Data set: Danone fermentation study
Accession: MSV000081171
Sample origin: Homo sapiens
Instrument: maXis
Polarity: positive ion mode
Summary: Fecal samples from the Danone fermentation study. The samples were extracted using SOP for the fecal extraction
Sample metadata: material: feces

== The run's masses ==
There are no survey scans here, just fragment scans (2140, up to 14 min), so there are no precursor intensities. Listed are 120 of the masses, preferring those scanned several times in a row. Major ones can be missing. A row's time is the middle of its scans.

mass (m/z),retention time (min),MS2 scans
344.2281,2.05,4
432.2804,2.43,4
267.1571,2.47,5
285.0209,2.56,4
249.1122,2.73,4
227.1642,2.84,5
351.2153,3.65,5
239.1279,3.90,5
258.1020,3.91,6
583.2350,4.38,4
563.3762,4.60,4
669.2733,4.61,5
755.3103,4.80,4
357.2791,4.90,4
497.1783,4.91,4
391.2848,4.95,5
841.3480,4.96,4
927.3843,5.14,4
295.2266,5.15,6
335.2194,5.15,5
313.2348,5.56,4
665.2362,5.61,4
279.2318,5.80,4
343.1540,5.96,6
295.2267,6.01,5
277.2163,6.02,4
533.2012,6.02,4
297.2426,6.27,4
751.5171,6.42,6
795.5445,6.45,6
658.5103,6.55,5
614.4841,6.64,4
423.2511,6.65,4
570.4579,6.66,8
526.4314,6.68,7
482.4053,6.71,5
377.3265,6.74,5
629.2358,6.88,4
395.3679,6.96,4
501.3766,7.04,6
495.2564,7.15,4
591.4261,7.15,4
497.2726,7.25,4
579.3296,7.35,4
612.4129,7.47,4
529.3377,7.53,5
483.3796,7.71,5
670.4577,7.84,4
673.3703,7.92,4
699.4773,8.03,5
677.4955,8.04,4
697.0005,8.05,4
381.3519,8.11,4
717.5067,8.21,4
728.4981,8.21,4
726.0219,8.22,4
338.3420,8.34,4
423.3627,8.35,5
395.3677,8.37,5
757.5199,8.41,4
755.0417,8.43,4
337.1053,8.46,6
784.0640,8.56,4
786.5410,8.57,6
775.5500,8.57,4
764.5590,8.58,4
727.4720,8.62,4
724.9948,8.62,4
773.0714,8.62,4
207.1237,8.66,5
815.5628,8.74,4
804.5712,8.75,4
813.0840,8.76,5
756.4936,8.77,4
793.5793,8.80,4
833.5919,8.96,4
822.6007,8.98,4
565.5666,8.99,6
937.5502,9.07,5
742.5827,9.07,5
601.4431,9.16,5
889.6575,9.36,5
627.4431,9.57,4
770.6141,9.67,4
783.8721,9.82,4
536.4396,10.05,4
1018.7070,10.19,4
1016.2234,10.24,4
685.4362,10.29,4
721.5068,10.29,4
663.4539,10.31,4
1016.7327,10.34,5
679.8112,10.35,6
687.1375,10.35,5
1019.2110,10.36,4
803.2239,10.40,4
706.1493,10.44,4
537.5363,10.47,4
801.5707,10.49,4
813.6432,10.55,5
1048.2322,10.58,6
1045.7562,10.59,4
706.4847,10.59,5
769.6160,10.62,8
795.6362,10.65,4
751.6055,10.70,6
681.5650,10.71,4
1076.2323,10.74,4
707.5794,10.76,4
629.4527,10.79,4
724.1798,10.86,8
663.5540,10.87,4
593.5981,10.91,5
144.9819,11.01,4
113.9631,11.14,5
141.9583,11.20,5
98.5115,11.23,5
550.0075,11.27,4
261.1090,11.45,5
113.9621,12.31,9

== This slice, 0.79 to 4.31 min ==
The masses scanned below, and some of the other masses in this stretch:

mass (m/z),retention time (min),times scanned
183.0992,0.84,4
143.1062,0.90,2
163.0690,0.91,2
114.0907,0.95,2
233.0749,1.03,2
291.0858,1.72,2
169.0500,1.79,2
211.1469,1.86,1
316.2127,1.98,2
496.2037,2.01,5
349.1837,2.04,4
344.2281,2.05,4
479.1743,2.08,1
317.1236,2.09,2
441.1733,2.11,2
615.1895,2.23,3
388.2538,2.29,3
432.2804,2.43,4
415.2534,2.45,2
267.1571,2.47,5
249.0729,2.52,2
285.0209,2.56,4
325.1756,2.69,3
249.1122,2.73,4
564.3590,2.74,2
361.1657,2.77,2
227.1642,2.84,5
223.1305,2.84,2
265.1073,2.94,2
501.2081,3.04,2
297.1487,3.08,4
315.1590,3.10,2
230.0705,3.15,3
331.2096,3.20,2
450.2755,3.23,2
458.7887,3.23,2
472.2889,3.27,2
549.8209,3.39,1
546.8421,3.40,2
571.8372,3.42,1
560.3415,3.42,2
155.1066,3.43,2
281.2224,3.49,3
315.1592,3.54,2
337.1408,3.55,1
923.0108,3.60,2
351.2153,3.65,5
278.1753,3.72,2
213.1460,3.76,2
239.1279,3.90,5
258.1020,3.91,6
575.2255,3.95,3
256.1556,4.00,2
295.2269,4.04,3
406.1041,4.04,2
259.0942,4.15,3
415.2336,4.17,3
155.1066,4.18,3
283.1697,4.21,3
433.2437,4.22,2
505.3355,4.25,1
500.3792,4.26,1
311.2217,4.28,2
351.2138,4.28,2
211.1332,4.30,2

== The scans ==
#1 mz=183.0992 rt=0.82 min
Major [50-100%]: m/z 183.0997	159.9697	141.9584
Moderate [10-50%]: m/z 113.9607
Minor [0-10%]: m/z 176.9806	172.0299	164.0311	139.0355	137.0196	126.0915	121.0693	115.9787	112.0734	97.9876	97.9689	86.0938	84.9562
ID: Reads as inorganic or metal-containing ion. Estimated probability 0.80.

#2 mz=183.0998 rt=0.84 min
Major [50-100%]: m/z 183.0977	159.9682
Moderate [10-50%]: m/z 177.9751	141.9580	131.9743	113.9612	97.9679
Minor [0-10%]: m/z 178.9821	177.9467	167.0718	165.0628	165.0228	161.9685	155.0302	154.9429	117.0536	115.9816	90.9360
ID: Reads as inorganic or metal-containing ion. Estimated probability 0.80.

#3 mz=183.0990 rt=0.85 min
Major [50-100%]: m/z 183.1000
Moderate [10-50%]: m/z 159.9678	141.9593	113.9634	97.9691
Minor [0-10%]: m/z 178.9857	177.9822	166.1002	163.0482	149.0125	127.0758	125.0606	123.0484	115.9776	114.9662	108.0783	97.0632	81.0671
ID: Reads as inorganic or metal-containing ion. Estimated probability 0.80.

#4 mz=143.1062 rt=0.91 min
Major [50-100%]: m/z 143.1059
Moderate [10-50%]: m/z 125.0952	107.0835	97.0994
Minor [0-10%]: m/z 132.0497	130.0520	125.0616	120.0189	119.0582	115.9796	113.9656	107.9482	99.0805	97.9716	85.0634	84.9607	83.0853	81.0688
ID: Likely formula C8H14O2 ([M+H]+, ion C8H15O2+). A better scan would help confirm this. Estimated probability 0.74.
Annotated peaks: 81.0688 C6H9+ (C2H6O2 lost); 83.0853 C6H11+ (C2H4O2 lost); 99.0805 C6H11O+ (C2H4O lost); 125.0952 C8H13O+ (H2O lost); 143.1059 precursor

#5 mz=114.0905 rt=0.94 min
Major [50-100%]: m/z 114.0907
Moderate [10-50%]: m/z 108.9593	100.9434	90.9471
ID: Ion formula C6H12NO+; adduct and structure open. A better scan would help confirm this.

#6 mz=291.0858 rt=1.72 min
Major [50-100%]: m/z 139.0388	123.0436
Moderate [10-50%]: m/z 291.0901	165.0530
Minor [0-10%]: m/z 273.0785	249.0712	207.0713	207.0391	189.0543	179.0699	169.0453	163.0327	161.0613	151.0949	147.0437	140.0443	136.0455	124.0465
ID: [M+H]+ of C15H14O6; a weak lead is epicatechin, Oc1cc(O)c2c(c1)OC(c1ccc(O)c(O)c1)C(O)C2 or something close to it. A better scan would help confirm this. Estimated probability 0.52.
Candidates for C15H14O6 [M+H]+, with the chance of each: epicatechin, Oc1cc(O)c2c(c1)OC(c1ccc(O)c(O)c1)C(O)C2 32%; Robinetinidol, Oc1ccc2c(c1)OC(c1cc(O)c(O)c(O)c1)C(O)C2 6%; 3`,4,4`,5,7-Pentahydroxyflavan, Oc1cc(O)c2c(c1)OC(c1ccc(O)c(O)c1)CC2O 6%; 2-(2,3-dihydroxyphenyl)-3,4-dihydro-2H-chromene-3,5,7-triol, Oc1cc(O)c2c(c1)OC(c1cccc(O)c1O)C(O)C2 5%; something else 51%
Annotated peaks: 123.0436 C7H7O2+ (C8H8O4 lost); 139.0388 C7H7O3+ (C8H8O3 lost); 147.0437 C9H7O2+ (C6H8O4 lost); 179.0699 C10H11O3+ (C5H4O3 lost)

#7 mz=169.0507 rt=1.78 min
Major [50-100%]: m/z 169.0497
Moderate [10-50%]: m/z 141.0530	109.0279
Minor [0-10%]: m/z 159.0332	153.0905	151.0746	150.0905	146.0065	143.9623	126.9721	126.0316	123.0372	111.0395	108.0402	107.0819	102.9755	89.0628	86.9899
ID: Ion formula probably C8H9O4+. A better scan would help confirm this.

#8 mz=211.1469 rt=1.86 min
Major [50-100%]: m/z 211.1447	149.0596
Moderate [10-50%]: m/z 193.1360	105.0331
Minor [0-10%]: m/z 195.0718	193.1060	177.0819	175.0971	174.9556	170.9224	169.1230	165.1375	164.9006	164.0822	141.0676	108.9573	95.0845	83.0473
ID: Neutral losses: H2O to 193.1360.

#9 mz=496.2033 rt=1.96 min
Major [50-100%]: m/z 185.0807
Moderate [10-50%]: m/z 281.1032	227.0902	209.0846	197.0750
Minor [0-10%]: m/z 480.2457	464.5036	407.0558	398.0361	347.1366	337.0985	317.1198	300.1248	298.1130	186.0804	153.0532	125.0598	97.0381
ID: Likely formula C20H30O13 ([M+NH4]+, ion C20H34NO13+). Estimated probability 0.98.
Candidates for C20H30O13 [M+NH4]+, with the chance of each: COc1cc(OC2OC(COC3OCC(O)C(O)C3O)C(O)C(O)C2O)cc(OC)c1OC 14%; Kelampayoside A, COc1cc(OC2OC(COC3OCC(O)(CO)C3O)C(O)C(O)C2O)cc(OC)c1OC 5%; COc1cc(OC2OC(COC3OC(CO)C(O)C3O)C(O)C(O)C2O)cc(OC)c1OC 3%; something else 78%
Annotated peaks: 125.0598 C7H9O2+; 153.0532 C8H9O3+; 185.0807 C9H13O4+; 227.0902 C11H15O5+; 298.1130 C10H20NO9+ (C10H14O4 lost); 337.0985 C9H21O13+ (C11H13N lost)

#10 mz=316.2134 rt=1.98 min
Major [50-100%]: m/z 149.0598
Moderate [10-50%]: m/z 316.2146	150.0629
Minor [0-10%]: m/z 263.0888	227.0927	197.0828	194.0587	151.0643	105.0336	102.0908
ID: Ion formula probably C16H30NO5+. A better scan would help confirm this. Estimated probability 0.76.
Annotated peaks: 102.0908 C5H12NO+; 105.0336 C7H5O+; 149.0598 C9H9O2+; 316.2146 precursor

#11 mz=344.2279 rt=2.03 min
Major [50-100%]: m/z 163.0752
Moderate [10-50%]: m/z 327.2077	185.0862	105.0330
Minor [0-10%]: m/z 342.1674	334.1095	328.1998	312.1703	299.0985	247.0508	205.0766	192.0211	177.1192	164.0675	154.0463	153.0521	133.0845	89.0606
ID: [M+NH4]+ of C14H30O8; best candidate, uncertain: heptaethylene glycol, OCCOCCOCCOCCOCCOCCOCCO. A better scan would help confirm this. Estimated probability 0.52.
Candidates for C14H30O8 [M+NH4]+, with the chance of each: heptaethylene glycol, OCCOCCOCCOCCOCCOCCOCCO 52%; something else 48%
Annotated peaks: 105.0330 C7H5O+; 163.0752 C10H11O2+

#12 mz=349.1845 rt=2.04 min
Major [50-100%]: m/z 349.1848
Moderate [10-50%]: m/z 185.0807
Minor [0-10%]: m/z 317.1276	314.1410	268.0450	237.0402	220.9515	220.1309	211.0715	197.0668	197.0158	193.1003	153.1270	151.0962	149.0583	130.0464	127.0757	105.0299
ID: Comes out with scan 11, and the two masses fit one molecule, C14H30O8, as [M+NH4]+ there and [M+Na]+ here. Likely heptaethylene glycol, OCCOCCOCCOCCOCCOCCOCCO or a close isomer (C14H30O8, [M+Na]+). Another ion of the same compound would help confirm this. Estimated probability 0.76.
Annotated peaks: 127.0757 C7H11O2+; 151.0962 C6H15O4+ (C8H15NaO4 lost); 153.1270 C10H17O+; 185.0807 C9H13O4+; 349.1848 precursor

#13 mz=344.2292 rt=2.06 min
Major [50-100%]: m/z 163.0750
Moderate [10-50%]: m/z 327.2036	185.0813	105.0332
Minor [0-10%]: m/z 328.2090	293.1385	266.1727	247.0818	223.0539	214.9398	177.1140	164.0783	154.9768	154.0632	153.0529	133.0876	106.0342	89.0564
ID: Elutes with scan 12, and the two masses fit one molecule, C14H30O8, as [M+Na]+ there and [M+NH4]+ here. [M+NH4]+ of C14H30O8; best candidate, uncertain: heptaethylene glycol, OCCOCCOCCOCCOCCOCCOCCO. A better scan would help confirm this. Estimated probability 0.52.
Candidates for C14H30O8 [M+NH4]+, with the chance of each: heptaethylene glycol, OCCOCCOCCOCCOCCOCCOCCO 52%; something else 48%
Annotated peaks: 105.0332 C7H5O+; 163.0750 C10H11O2+; 177.1140 C11H15NO+•; 185.0813 C9H13O4+

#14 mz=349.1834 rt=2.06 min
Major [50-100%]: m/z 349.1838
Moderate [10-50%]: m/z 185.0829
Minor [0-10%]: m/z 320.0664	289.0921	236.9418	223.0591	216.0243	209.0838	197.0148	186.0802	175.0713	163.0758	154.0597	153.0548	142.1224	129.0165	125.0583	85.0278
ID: Comes out with scan 11, and the two masses fit one molecule, C14H30O8, as [M+NH4]+ there and [M+Na]+ here. The ion is then C14H30NaO8+.

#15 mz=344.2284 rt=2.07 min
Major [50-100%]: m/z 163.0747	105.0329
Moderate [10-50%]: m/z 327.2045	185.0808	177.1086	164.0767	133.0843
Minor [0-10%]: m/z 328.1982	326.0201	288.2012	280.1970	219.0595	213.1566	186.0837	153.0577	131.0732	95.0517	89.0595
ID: Elutes with scan 12, and the two masses fit one molecule, C14H30O8, as [M+Na]+ there and [M+NH4]+ here. [M+NH4]+ of C14H30O8; best candidate, uncertain: heptaethylene glycol, OCCOCCOCCOCCOCCOCCOCCO. A better scan would help confirm this. Estimated probability 0.52.
Candidates for C14H30O8 [M+NH4]+, with the chance of each: heptaethylene glycol, OCCOCCOCCOCCOCCOCCOCCO 52%; something else 48%
Annotated peaks: 89.0595 C4H9O2+; 105.0329 C7H5O+; 163.0747 C10H11O2+; 185.0808 C9H13O4+

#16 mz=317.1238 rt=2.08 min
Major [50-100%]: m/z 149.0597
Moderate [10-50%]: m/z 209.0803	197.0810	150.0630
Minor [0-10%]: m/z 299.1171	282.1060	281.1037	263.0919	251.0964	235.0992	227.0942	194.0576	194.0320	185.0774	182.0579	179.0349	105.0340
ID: Ion formula probably C14H21O8+. May be an in-source fragment. Estimated probability 0.84.
Annotated peaks: 105.0340 C7H5O+; 149.0597 C9H9O2+ (C5H12O6 lost); 197.0810 C10H13O4+ (C4H8O4 lost); 209.0803 C11H13O4+ (C3H8O4 lost)

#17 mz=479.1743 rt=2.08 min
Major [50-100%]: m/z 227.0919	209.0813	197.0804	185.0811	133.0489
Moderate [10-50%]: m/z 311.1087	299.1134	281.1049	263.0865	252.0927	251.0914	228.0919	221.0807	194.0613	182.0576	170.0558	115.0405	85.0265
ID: Comes out with scan 9, and together they fit one molecule, C20H30O13, as [M+NH4]+ there and [M+H]+ here. Formula C20H30O13, ion [M+H]+. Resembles Kelampayoside A (COc1cc(OC2OC(COC3OCC(O)(CO)C3O)C(O)C(O)C2O)cc(OC)c1OC) but not peak for peak; possibly an isomer. The spectrum does not separate it from 2-[(3,4,5-trihydroxyoxan-2-yl)oxymethyl]-6-(3,4,5-trimethoxyphenoxy)oxane-3,4,5-triol (COc1cc(OC2OC(COC3OCC(O)C(O)C3O)C(O)C(O)C2O)cc(OC)c1OC).
Annotated peaks: 133.0489 C5H9O4+; 182.0576 C9H10O4+•; 185.0811 C9H13O4+; 197.0804 C10H13O4+; 209.0813 C11H13O4+; 221.0807 C12H13O4+; 227.0919 C11H15O5+; 228.0919 C18H12+•; 251.0914 C13H15O5+; 299.1134 C14H19O7+ (C6H12O6 lost)

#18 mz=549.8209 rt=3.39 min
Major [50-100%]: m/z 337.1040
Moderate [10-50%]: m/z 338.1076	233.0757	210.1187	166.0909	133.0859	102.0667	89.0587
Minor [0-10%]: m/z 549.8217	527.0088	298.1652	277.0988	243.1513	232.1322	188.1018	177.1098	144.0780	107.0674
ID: By mass alone: 133.0859 C6H13O3+, 89.0587 C4H9O2+. Commonly read as 133.0859 (polyethylene glycol unit), 89.0587 (polyethylene glycol unit), though other structures fit.

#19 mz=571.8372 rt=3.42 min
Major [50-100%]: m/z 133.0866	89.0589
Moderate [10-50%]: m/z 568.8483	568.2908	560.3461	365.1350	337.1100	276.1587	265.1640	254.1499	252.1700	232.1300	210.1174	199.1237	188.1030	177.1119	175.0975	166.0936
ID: By mass alone: 89.0589 C4H9O2+. Commonly read as 89.0589 (polyethylene glycol unit), though other structures fit.

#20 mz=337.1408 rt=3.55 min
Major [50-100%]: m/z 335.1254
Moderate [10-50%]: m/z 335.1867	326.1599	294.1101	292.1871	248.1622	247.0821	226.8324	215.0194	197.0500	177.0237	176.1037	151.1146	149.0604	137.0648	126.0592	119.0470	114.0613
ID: Ion formula C19H22NaO4+; adduct and structure open. Another ion of the same compound would help confirm this.

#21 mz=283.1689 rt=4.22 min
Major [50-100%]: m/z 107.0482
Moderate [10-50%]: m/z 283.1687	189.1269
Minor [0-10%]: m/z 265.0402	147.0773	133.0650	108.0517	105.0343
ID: Likely formula C19H22O2 ([M+H]+, ion C19H23O2+). A better scan would help confirm this. Estimated probability 0.73.
Annotated peaks: 107.0482 C7H7O+ (C12H16O lost); 133.0650 C9H9O+ (C10H14O lost); 189.1269 C13H17O+ (C6H6O lost); 283.1687 precursor

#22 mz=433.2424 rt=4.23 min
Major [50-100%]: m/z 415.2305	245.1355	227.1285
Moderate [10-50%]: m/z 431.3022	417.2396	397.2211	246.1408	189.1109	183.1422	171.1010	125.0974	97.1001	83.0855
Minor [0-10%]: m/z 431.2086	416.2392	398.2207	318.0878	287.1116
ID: Ion formula probably C21H37O9+.
Annotated peaks: 83.0855 C6H11+; 97.1001 C7H13+; 171.1010 C9H15O3+; 189.1109 C9H17O4+; 227.1285 C12H19O4+; 287.1116 C13H19O7+ (C8H18O2 lost); 397.2211 C21H33O7+ (2 H2O lost); 415.2305 C21H35O8+ (H2O lost)

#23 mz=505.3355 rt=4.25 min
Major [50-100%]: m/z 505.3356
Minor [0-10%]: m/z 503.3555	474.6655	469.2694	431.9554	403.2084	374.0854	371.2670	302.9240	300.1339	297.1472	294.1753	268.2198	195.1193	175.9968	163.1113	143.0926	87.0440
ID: Ion formula probably C24H50NaO9+. Another ion of the same compound would help confirm this.

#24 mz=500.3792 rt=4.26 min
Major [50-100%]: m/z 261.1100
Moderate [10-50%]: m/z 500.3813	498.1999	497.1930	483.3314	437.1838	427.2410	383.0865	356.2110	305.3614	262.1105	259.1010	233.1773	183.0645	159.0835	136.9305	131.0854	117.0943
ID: Ion formula probably C24H54NO9+. A better scan would help confirm this. Much of the strong signal is not assigned to this ion.

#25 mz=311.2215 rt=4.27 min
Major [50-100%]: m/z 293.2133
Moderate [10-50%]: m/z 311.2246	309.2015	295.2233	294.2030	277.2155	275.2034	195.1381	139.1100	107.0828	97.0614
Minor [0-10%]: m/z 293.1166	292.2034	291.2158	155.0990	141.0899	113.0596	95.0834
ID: Ion formula probably C18H31O4+.

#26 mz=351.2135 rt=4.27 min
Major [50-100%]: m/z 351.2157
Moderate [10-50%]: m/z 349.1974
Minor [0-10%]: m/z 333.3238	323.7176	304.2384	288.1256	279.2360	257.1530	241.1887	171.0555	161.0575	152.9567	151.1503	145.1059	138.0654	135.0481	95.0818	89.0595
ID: Ion formula probably C18H32NaO5+. Another ion of the same compound would help confirm this.

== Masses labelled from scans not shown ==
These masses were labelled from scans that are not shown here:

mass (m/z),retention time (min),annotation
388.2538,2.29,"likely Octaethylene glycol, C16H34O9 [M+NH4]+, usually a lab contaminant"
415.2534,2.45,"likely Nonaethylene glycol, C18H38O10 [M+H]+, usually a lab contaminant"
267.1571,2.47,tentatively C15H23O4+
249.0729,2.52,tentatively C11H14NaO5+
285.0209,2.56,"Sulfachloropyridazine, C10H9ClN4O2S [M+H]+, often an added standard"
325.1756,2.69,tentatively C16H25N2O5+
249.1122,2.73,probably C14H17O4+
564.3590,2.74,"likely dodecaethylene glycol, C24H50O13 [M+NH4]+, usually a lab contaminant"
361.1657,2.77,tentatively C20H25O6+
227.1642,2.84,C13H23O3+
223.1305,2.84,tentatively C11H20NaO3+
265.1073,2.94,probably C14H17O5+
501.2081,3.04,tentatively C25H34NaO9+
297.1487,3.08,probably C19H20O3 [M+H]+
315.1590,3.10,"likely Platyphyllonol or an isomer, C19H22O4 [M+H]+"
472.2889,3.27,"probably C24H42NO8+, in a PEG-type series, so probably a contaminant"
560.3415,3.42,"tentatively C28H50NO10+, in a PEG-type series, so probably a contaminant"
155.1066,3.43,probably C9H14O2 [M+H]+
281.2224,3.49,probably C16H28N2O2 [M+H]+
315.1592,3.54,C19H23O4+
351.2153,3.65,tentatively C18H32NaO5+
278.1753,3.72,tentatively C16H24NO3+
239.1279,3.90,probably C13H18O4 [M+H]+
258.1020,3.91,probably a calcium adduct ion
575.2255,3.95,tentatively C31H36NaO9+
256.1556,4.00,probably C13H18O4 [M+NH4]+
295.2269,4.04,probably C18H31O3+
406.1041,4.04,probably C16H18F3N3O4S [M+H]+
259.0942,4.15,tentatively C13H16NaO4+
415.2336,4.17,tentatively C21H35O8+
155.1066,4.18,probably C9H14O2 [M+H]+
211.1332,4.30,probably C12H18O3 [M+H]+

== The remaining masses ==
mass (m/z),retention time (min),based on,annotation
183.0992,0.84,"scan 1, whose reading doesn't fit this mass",unassigned
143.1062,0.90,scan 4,probably C8H14O2 [M+H]+
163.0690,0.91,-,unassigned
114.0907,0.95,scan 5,probably C6H12NO+
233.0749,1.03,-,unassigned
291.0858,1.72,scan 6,"tentatively epicatechin or an isomer, C15H14O6 [M+H]+"
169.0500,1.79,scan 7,tentatively C8H9O4+
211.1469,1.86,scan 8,unassigned
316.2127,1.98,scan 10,tentatively C16H30NO5+
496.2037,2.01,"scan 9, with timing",probably [M+NH4]+ of the molecule that gives 479.1743 (tentatively Kelampayoside A or an isomer)
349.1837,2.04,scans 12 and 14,"likely heptaethylene glycol or an isomer, C14H30O8 [M+Na]+, usually a lab contaminant"
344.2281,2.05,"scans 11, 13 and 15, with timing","probably [M+NH4]+ of the molecule that gives 349.1837 (likely heptaethylene glycol or an isomer), usually a lab contaminant"
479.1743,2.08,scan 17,"tentatively Kelampayoside A or an isomer, C20H30O13 [M+H]+"
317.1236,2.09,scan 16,tentatively C14H21O8+
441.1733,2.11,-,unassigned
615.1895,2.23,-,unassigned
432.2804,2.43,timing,"probably [M+NH4]+ of the molecule that gives 415.2534 (likely Nonaethylene glycol), usually a lab contaminant"
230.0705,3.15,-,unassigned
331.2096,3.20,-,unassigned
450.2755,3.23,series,"probably a PEG-type polymer or detergent, one of a series with steps of C2H4O"
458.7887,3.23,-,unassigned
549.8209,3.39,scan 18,unassigned
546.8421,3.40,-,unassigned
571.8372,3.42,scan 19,unassigned
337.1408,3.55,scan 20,probably C19H22NaO4+
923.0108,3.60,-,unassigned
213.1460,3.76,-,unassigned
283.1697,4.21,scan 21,probably C19H22O2 [M+H]+
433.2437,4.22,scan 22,tentatively C21H37O9+
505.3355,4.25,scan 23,tentatively C24H50NaO9+
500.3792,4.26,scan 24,tentatively C24H54NO9+ (the spectrum may be mixed)
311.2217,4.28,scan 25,tentatively C18H31O4+
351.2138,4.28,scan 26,tentatively C18H32NaO5+

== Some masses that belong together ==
- At 2.04 min, 2 masses probably come from one molecule, likely heptaethylene glycol or an isomer (C14H30O8), usually a lab contaminant: 349.1837 [M+Na]+ and 344.2281 [M+NH4]+.
- At 2.08 min, 2 masses probably come from one molecule, tentatively Kelampayoside A or an isomer (C20H30O13): 479.1743 [M+H]+ and 496.2037 [M+NH4]+.
- At 2.45 min, 2 masses probably come from one molecule, likely Nonaethylene glycol (C18H38O10), usually a lab contaminant: 415.2534 [M+H]+ and 432.2804 [M+NH4]+.